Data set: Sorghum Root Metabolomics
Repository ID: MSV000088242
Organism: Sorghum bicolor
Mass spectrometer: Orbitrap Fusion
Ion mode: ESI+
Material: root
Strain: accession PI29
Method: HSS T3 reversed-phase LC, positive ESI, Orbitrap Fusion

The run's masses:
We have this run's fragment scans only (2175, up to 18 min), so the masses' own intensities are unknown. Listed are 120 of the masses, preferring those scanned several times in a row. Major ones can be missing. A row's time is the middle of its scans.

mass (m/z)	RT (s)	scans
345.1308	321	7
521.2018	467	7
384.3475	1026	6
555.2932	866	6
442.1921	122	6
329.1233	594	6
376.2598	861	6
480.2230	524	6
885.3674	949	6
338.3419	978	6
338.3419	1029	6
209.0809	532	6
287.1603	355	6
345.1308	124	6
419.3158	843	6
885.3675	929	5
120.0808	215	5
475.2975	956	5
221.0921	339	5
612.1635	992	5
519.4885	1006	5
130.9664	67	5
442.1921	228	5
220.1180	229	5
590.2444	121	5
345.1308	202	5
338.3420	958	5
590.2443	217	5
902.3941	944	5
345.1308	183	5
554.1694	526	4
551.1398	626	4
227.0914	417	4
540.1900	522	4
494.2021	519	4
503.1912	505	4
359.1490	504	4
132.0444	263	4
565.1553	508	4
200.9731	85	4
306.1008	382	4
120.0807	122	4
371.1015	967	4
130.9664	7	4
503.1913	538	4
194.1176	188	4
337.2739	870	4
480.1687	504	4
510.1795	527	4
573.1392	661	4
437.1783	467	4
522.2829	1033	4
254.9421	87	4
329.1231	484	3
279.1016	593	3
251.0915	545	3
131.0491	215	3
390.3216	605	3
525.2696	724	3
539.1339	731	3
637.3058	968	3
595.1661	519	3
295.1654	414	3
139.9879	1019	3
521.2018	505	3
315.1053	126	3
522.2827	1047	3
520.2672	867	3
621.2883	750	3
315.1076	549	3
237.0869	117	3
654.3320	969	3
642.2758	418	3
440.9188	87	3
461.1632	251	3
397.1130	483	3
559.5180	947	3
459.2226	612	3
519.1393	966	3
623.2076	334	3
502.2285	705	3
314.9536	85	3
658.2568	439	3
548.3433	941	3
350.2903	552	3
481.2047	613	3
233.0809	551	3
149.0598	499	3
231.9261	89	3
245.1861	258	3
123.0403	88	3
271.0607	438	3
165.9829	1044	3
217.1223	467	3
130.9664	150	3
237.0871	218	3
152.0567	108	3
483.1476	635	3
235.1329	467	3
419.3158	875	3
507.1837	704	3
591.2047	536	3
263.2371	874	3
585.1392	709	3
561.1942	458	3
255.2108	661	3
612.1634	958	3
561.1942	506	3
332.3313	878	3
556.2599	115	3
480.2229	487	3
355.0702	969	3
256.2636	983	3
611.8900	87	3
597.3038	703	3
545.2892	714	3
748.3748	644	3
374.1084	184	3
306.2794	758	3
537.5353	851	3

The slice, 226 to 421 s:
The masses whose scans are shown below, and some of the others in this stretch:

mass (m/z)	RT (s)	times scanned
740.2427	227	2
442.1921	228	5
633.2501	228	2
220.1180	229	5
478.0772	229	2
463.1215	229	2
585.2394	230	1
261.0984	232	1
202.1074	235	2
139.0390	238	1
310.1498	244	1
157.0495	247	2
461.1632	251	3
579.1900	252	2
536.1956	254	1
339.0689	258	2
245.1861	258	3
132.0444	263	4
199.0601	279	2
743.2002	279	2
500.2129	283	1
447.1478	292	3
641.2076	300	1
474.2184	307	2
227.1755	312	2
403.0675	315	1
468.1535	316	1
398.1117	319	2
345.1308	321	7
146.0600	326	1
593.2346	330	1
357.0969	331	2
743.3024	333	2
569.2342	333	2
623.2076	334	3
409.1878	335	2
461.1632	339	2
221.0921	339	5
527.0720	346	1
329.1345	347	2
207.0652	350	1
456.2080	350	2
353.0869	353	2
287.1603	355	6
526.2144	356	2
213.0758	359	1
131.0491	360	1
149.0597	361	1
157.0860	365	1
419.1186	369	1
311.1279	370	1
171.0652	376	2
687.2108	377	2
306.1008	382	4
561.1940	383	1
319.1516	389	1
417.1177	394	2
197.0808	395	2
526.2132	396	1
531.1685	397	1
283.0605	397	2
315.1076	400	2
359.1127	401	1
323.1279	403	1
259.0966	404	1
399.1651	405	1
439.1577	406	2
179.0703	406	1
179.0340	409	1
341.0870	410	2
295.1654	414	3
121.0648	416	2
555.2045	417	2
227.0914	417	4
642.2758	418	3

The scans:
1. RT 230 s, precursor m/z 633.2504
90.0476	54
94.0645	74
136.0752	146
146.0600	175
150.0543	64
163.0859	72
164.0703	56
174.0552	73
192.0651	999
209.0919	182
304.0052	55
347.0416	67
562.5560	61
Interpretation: Fragments with one fitting formula: 136.0752 C8H10NO+, 94.0645 C6H8N+. No confident formula. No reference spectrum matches.

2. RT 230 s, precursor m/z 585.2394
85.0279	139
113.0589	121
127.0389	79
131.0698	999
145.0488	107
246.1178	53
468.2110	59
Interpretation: Ion formula probably C24H41O16+. (p = 0.74).
Peaks: 85.0279 C4H5O2+ | 113.0589 C6H9O2+ | 127.0389 C6H7O3+ | 131.0698 C6H11O3+ | 145.0488 C6H9O4+

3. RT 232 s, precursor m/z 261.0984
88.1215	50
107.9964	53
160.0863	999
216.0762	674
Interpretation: C12H13N4O3+; most likely C12H12N4O3 as [M+H]+. No structure assigned. (p = 0.88).
Peaks: 160.0863 C9H10N3+ | 216.0762 C11H10N3O2+ (CH3NO lost)

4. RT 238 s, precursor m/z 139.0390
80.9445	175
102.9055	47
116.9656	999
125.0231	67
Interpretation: Ion formula probably C7H7O3+. Possibly formed in the source. Some main peaks are unassigned, so the spectrum may be mixed.

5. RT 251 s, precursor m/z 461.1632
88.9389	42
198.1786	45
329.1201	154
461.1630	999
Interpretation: Ion formula probably C18H30NaO12+. (p = 0.71).
Peaks: 329.1201 C13H22NaO8+ | 461.1630 precursor

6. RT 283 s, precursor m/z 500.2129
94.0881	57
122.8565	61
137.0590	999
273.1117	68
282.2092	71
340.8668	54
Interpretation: Ion formula probably C23H34NO11+. (p = 0.73).
Peaks: 137.0590 C8H9O2+ | 273.1117 C16H17O4+

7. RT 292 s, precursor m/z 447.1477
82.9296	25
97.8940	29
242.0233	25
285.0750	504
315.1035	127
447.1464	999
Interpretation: Mass differences fit C5H8O4 to 315.1035. Candidate ion formulas, none certain: C23H27O7S+, score 0.11. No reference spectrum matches.

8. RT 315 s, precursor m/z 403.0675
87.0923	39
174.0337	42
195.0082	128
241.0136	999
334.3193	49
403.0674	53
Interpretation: Mass differences fit C6H10O5 to 241.0136. Candidate ion formulas, none certain: C14H20NaO10S+, score 0.19. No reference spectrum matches.

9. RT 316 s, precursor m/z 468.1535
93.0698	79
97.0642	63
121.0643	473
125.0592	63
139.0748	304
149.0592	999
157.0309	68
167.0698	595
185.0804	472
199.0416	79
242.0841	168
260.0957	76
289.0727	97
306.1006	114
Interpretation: Mass differences fit C6H10O5 to 306.1006. Fragments with one fitting formula: 167.0698 C9H11O3+, 139.0748 C8H11O2+, 125.0592 C7H9O2+, 121.0643 C8H9O+, 97.0642 C6H9O+, 93.0698 C7H9+. No confident formula. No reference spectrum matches.

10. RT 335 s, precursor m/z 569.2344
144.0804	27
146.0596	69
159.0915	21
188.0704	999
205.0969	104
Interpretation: Candidate ion formulas, none certain: C26H37N2O12+, score 0.62. Assuming C26H37N2O12+: peaks explained: 205.0969 C11H13N2O2+, 188.0704 C11H10NO2+, 146.0596 C9H8NO+. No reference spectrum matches.

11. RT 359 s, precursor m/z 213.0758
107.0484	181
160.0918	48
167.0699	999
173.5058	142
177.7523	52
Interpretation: C10H13O5+; most likely C10H12O5 as [M+H]+. No structure assigned. (p = 0.88).
Peaks: 107.0484 C7H7O+ | 167.0699 C9H11O3+ (CH2O2 lost)

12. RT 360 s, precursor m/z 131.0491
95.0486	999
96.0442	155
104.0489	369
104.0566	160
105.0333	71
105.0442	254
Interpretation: Ion formula C9H7O+; adduct and structure open. Another ion of the same compound would help confirm this.

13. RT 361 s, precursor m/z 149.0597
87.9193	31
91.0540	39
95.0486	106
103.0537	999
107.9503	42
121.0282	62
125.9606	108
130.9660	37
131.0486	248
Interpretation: Ion formula C9H9O2+; adduct and structure open. (p = 1.00).
Peaks: 95.0486 C6H7O+ (C3H2O lost) | 103.0537 C8H7+ (CH2O2 lost) | 121.0282 C7H5O2+ (C2H4 lost) | 131.0486 C9H7O+ (H2O lost)

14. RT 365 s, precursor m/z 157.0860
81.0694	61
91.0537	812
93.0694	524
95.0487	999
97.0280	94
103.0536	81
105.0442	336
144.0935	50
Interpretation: C8H13O3+; most likely C8H12O3 as [M+H]+. No structure assigned. (p = 0.95).
Chance of each structure for C8H12O3 [M+H]+: Euscapholide, CC(O)CC1CC=CC(=O)O1, p=0.18 | 2-(4-hydroxybutyl)-2H-furan-5-one, O=C1C=CC(CCCCO)O1, p=0.04 | 5-hydroxy-2-methyl-2,3,4,5-tetrahydrooxocin-8-one, CC1CCC(O)C=CC(=O)O1, p=0.04 | 3-hydroxy-2-propyl-2,3-dihydropyran-6-one, CCCC1OC(=O)C=CC1O, p=0.03 | none of these, p=0.71
Peaks: 81.0694 C6H9+ (C2H4O3 lost) | 91.0537 C7H7+ | 93.0694 C7H9+ (CH2O2 + H2O lost) | 95.0487 C6H7O+ (C2H6O2 lost) | 97.0280 C5H5O2+ (C3H8O lost) | 103.0536 C8H7+ (3 H2O lost)

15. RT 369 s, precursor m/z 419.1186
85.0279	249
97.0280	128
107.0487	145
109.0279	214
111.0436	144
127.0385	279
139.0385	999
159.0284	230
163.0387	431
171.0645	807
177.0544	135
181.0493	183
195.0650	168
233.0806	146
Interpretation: C17H23O12+; most likely C17H22O12 as [M+H]+. No structure assigned. (p = 1.00). Class: Organooxygen compounds.
Chance of each structure for C17H22O12 [M+H]+: COc1cc(OC2OC(COC(=O)CC(=O)O)C(O)C(O)C2O)cc(OC)c1O (in silico), p=0.15 | none of these, p=0.85
Peaks: 85.0279 C4H5O2+ | 97.0280 C5H5O2+ | 107.0487 C7H7O+ | 109.0279 C6H5O2+ | 111.0436 C6H7O2+ | 127.0385 C6H7O3+ | 139.0385 C7H7O3+ | 159.0284 C6H7O5+ | 163.0387 C9H7O3+ | 171.0645 C8H11O4+ | 177.0544 C10H9O3+ | 181.0493 C9H9O4+ | 195.0650 C10H11O4+ | 233.0806 C13H13O4+

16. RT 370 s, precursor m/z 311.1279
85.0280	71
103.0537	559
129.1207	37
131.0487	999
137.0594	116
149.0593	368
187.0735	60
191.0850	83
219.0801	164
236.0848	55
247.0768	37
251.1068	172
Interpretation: Ion formula C19H19O4+; adduct and structure open. (p = 0.99).
Peaks: 85.0280 C4H5O2+ | 103.0537 C8H7+ | 131.0487 C9H7O+ | 137.0594 C8H9O2+ | 149.0593 C9H9O2+ | 191.0850 C15H11+ | 219.0801 C16H11O+ (C3H8O3 lost) | 251.1068 C17H15O2+ (C2H4O2 lost)

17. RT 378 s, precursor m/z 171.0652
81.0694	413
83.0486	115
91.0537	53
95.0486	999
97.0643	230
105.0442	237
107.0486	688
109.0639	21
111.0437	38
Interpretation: C8H11O4+; most likely C8H10O4 as [M+H]+. No structure assigned. (p = 0.93).
Chance of each structure for C8H10O4 [M+H]+: 1,6-dihydroxy-5-methylcyclohexa-2,4-dienecarboxylic acid, CC1=CC=CC(O)(C(=O)O)C1O, p=0.07 | 5,6-dihydroxy-3a,4,5,6-tetrahydro-3H-2-benzofuran-1-one, O=C1OCC2CC(O)C(O)C=C12, p=0.04 | 5-hydroxy-4,10-dioxatricyclo[5.2.1.02,6]decan-3-one, O=C1OC(O)C2C3CCC(O3)C12, p=0.03 | none of these, p=0.86
Peaks: 81.0694 C6H9+ (C2H2O4 lost) | 83.0486 C5H7O+ (C3H4O3 lost) | 91.0537 C7H7+ (CH4O4 lost) | 95.0486 C6H7O+ (C2H4O3 lost) | 97.0643 C6H9O+ (C2H2O3 lost) | 107.0486 C7H7O+ (CH2O2 + H2O lost)

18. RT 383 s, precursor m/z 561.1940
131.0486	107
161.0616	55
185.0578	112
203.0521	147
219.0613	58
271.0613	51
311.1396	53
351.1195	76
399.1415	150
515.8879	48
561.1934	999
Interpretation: C26H34NaO12+; most likely C26H34O12 as [M+Na]+. No structure assigned. (p = 0.76).
Chance of each structure for C26H34O12 [M+Na]+: Diosbulbinoside F, COC(=O)C1CC(O)CC2C1=C(OC1OC(CO)C(O)C(O)C1O)CC1C(=O)OC(c3ccoc3)CC12C, p=0.20 | borapetoside A, CC12CC(c3ccoc3)OC(=O)C1CC1OC(=O)C3(O)C(OC4OC(CO)C(O)C(O)C4O)CCC2C13C, p=0.04 | none of these, p=0.76
Peaks: 131.0486 C9H7O+ | 203.0521 C6H12NaO6+ | 219.0613 C10H12NaO4+ | 351.1195 C19H20NaO5+ | 399.1415 C22H23O7+ | 561.1934 precursor

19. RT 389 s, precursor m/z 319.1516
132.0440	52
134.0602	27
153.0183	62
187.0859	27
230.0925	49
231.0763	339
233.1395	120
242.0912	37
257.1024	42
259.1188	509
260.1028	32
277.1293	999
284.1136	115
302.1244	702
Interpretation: Ion formula probably C14H19N6O3+. (p = 0.77).
Peaks: 132.0440 C8H6NO+ | 230.0925 C12H12N3O2+ (C2H7N3O lost) | 231.0763 C12H11N2O3+ (C2H8N4 lost) | 233.1395 C12H17N4O+ (C2H2N2O2 lost) | 257.1024 C13H13N4O2+ (CH6N2O lost) | 259.1188 C13H15N4O2+ (CH4N2O lost) | 277.1293 C13H17N4O3+ (CH2N2 lost) | 284.1136 C14H14N5O2+ (H2O + NH3 lost) | 302.1244 C14H16N5O3+ (NH3 lost)

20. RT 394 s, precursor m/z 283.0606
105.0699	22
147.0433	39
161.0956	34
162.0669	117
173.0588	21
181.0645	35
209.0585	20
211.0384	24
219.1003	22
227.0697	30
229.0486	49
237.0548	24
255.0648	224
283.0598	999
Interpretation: Ion formula C16H11O5+; adduct and structure open. (p = 1.00).
Peaks: 147.0433 C9H7O2+ | 181.0645 C13H9O+ | 209.0585 C14H9O2+ (C2H2O3 lost) | 211.0384 C13H7O3+ (C3H4O2 lost) | 227.0697 C14H11O3+ (C2O2 lost) | 229.0486 C13H9O4+ (C3H2O lost) | 237.0548 C15H9O3+ (CH2O2 lost) | 255.0648 C15H11O4+ (CO lost) | 283.0598 precursor

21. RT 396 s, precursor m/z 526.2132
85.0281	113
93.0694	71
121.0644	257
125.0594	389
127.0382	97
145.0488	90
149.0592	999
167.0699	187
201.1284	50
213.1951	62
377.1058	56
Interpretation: Ion formula C21H36NO14+; adduct and structure open. (p = 1.00). Class: Prenol lipids.
Peaks: 85.0281 C4H5O2+ | 93.0694 C7H9+ | 121.0644 C8H9O+ | 125.0594 C7H9O2+ | 127.0382 C6H7O3+ | 145.0488 C6H9O4+ | 149.0592 C9H9O2+ | 167.0699 C9H11O3+ | 377.1058 C15H21O11+

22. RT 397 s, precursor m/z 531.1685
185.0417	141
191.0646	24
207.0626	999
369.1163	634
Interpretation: Ion formula probably C21H32NaO14+. (p = 0.55).
Peaks: 185.0417 C6H10NaO5+ | 207.0626 C9H12NaO4+ | 369.1163 C17H21O9+

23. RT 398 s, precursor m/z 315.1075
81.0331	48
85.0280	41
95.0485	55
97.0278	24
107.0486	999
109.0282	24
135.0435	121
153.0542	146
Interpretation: C14H19O8+; most likely C14H18O8 as [M+H]+. No structure assigned. (p = 0.73).
Peaks: 81.0331 C5H5O+ | 85.0280 C4H5O2+ | 95.0485 C6H7O+ | 107.0486 C7H7O+ | 135.0435 C8H7O2+ | 153.0542 C8H9O3+

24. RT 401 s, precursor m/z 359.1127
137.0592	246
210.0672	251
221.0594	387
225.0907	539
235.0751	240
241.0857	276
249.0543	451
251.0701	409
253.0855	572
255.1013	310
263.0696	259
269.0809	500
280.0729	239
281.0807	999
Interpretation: C19H19O7+; most likely C19H18O7 as [M+H]+. No structure assigned. (p = 0.97).
Peaks: 137.0592 C8H9O2+ | 210.0672 C14H10O2+• | 221.0594 C15H9O2+ | 225.0907 C15H13O2+ | 235.0751 C16H11O2+ | 241.0857 C15H13O3+ | 249.0543 C16H9O3+ | 251.0701 C16H11O3+ | 253.0855 C16H13O3+ | 255.1013 C16H15O3+ | 263.0696 C17H11O3+ | 269.0809 C16H13O4+ (C3H6O3 lost) | 280.0729 C17H12O4+• | 281.0807 C17H13O4+ (C2H6O3 lost)

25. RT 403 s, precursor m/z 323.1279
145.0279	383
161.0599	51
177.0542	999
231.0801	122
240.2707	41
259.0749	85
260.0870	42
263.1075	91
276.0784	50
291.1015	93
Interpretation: Ion formula C20H19O4+; adduct and structure open. (p = 0.99).
Chance of each structure for C20H18O4 [M+H]+: CC=CC#CC#CC=CCOC(=O)C=Cc1ccc(O)c(OC)c1, p=0.14 | COc1cc(C=CC(=O)CC(=O)C=Cc2ccccc2)ccc1O, p=0.07 | none of these, p=0.79
Peaks: 145.0279 C9H5O2+ | 161.0599 C10H9O2+ | 177.0542 C10H9O3+ | 231.0801 C17H11O+ (C3H8O3 lost) | 259.0749 C18H11O2+ | 291.1015 C19H15O3+ (CH4O lost)

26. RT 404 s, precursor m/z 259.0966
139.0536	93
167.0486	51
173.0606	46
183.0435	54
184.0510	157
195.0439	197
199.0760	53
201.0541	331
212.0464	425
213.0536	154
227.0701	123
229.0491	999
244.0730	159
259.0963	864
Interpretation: C15H15O4+; most likely C15H14O4 as [M+H]+. No structure assigned. (p = 0.87).
Peaks: 139.0536 C11H7+ | 167.0486 C12H7O+ (C3H8O3 lost) | 183.0435 C12H7O2+ (C3H8O2 lost) | 184.0510 C12H8O2+• | 195.0439 C13H7O2+ | 201.0541 C12H9O3+ (C3H6O lost) | 212.0464 C13H8O3+• | 213.0536 C13H9O3+ (C2H6O lost) | 227.0701 C14H11O3+ (CH4O lost) | 229.0491 C13H9O4+ (C2H6 lost) | 244.0730 C14H12O4+• | 259.0963 precursor

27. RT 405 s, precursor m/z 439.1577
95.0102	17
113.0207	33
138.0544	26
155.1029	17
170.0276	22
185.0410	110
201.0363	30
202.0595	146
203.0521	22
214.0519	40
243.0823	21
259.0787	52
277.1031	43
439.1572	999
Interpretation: C19H28NaO10+; most likely C19H28O10 as [M+Na]+. No structure assigned. (p = 0.97).
Chance of each structure for C19H28O10 [M+Na]+: COc1cc(C=CCO)ccc1OC(CO)COC1OC(CO)C(O)C(O)C1O, p=0.41 | none of these, p=0.59
Peaks: 95.0102 C3H4NaO2+ | 113.0207 C3H6NaO3+ | 155.1029 C7H16NaO2+ | 185.0410 C6H10NaO5+ | 201.0363 C6H10NaO6+ | 202.0595 C10H11NaO3+• | 203.0521 C6H12NaO6+ | 243.0823 C9H16NaO6+ | 259.0787 C9H16NaO7+ | 277.1031 C13H18NaO5+ | 439.1572 precursor

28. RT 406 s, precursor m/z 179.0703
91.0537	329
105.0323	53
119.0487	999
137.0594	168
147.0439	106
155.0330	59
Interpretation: Ion formula C10H11O3+; adduct and structure open. (p = 1.00).
Peaks: 91.0537 C7H7+ (C3H4O3 lost) | 105.0323 C7H5O+ (C3H6O2 lost) | 119.0487 C8H7O+ (C2H4O2 lost) | 137.0594 C8H9O2+ (C2H2O lost) | 147.0439 C9H7O2+ (CH4O lost)

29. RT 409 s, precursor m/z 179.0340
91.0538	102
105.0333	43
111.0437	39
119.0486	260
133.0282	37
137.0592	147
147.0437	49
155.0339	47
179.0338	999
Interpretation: Ion formula C9H7O4+; adduct and structure open. (p = 0.97).
Peaks: 91.0538 C7H7+ (C2O4 lost) | 105.0333 C7H5O+ (C2H2O3 lost) | 133.0282 C8H5O2+ (CH2O2 lost) | 179.0338 precursor

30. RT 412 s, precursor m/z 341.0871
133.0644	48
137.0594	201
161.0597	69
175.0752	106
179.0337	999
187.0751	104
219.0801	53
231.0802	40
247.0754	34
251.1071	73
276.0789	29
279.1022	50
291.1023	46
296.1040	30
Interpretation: C15H17O9+; most likely C15H16O9 as [M+H]+. No structure assigned. (p = 0.95).
Peaks: 133.0644 C9H9O+ | 137.0594 C8H9O2+ | 161.0597 C10H9O2+ | 175.0752 C11H11O2+ | 179.0337 C9H7O4+ | 187.0751 C12H11O2+

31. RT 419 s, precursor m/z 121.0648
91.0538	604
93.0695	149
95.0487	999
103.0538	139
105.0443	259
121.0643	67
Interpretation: Ion formula C8H9O+; adduct and structure open. (p = 1.00). Class: Benzene and substituted derivatives.
Peaks: 91.0538 C7H7+ (CH2O lost) | 93.0695 C7H9+ (CO lost) | 95.0487 C6H7O+ (C2H2 lost) | 103.0538 C8H7+ (H2O lost) | 121.0643 precursor

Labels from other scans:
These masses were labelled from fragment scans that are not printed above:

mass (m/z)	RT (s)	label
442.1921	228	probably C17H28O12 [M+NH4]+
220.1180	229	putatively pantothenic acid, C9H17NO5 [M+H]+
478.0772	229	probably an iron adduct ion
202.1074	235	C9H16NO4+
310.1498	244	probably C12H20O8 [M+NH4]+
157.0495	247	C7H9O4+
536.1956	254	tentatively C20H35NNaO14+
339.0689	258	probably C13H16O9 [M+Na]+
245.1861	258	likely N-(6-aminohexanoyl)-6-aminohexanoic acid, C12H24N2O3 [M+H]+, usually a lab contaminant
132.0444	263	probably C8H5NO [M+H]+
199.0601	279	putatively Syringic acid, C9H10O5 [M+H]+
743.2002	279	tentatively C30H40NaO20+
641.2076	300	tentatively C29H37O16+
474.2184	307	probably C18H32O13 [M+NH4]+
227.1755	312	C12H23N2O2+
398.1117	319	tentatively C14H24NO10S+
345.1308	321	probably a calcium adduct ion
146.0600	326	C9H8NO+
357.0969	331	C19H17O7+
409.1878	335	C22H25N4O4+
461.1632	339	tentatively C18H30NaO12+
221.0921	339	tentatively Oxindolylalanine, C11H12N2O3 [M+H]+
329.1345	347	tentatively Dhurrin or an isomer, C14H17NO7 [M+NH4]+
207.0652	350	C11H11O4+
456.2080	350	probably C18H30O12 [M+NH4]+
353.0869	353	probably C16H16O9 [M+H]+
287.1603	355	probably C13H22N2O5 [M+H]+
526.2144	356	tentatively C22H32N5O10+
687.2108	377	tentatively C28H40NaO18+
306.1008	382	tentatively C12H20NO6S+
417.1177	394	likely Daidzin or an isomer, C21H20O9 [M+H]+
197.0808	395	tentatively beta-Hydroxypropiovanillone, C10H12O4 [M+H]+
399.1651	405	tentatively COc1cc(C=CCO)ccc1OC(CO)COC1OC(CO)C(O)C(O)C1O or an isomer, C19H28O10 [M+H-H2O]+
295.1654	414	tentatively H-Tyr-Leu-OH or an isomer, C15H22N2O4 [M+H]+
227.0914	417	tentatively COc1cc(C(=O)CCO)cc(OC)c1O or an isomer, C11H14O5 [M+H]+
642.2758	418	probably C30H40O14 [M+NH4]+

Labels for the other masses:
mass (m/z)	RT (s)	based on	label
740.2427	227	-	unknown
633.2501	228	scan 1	unknown
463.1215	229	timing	probably [M+K]+ of the molecule that gives 442.1921 (C17H28O12)
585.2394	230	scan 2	tentatively C24H41O16+
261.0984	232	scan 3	probably C12H12N4O3 [M+H]+
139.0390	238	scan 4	tentatively C7H7O3+ (the spectrum may be mixed)
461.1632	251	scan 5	tentatively C18H30NaO12+
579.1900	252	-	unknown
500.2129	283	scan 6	tentatively C23H34NO11+
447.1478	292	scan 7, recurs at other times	unknown (perhaps background, or a peak's tail)
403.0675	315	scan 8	unknown
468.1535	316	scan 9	unknown
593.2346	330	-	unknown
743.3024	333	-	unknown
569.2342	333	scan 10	unknown
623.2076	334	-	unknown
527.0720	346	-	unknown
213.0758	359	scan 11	probably C10H12O5 [M+H]+
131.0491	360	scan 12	probably C9H7O+
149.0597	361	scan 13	C9H9O2+
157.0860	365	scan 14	probably C8H12O3 [M+H]+
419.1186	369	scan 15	probably C17H22O12 [M+H]+
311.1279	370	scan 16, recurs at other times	C19H19O4+ (perhaps background, or a peak's tail)
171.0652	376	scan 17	probably C8H10O4 [M+H]+
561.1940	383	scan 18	probably C26H34O12 [M+Na]+
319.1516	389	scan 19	tentatively C14H19N6O3+
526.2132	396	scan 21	C21H36NO14+
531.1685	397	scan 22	tentatively C21H32NaO14+
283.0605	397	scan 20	C16H11O5+
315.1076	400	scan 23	probably C14H18O8 [M+H]+
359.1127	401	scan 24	probably C19H18O7 [M+H]+
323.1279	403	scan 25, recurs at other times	C20H19O4+ (perhaps background, or a peak's tail)
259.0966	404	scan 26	probably C15H14O4 [M+H]+
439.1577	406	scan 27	probably C19H28O10 [M+Na]+
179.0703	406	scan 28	C10H11O3+
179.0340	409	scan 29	C9H7O4+
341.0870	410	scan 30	probably C15H16O9 [M+H]+
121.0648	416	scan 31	C8H9O+
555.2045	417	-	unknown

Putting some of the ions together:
- At 228 s, 2 masses probably come from one molecule, C17H28O12: 442.1921 [M+NH4]+ and 463.1215 [M+K]+.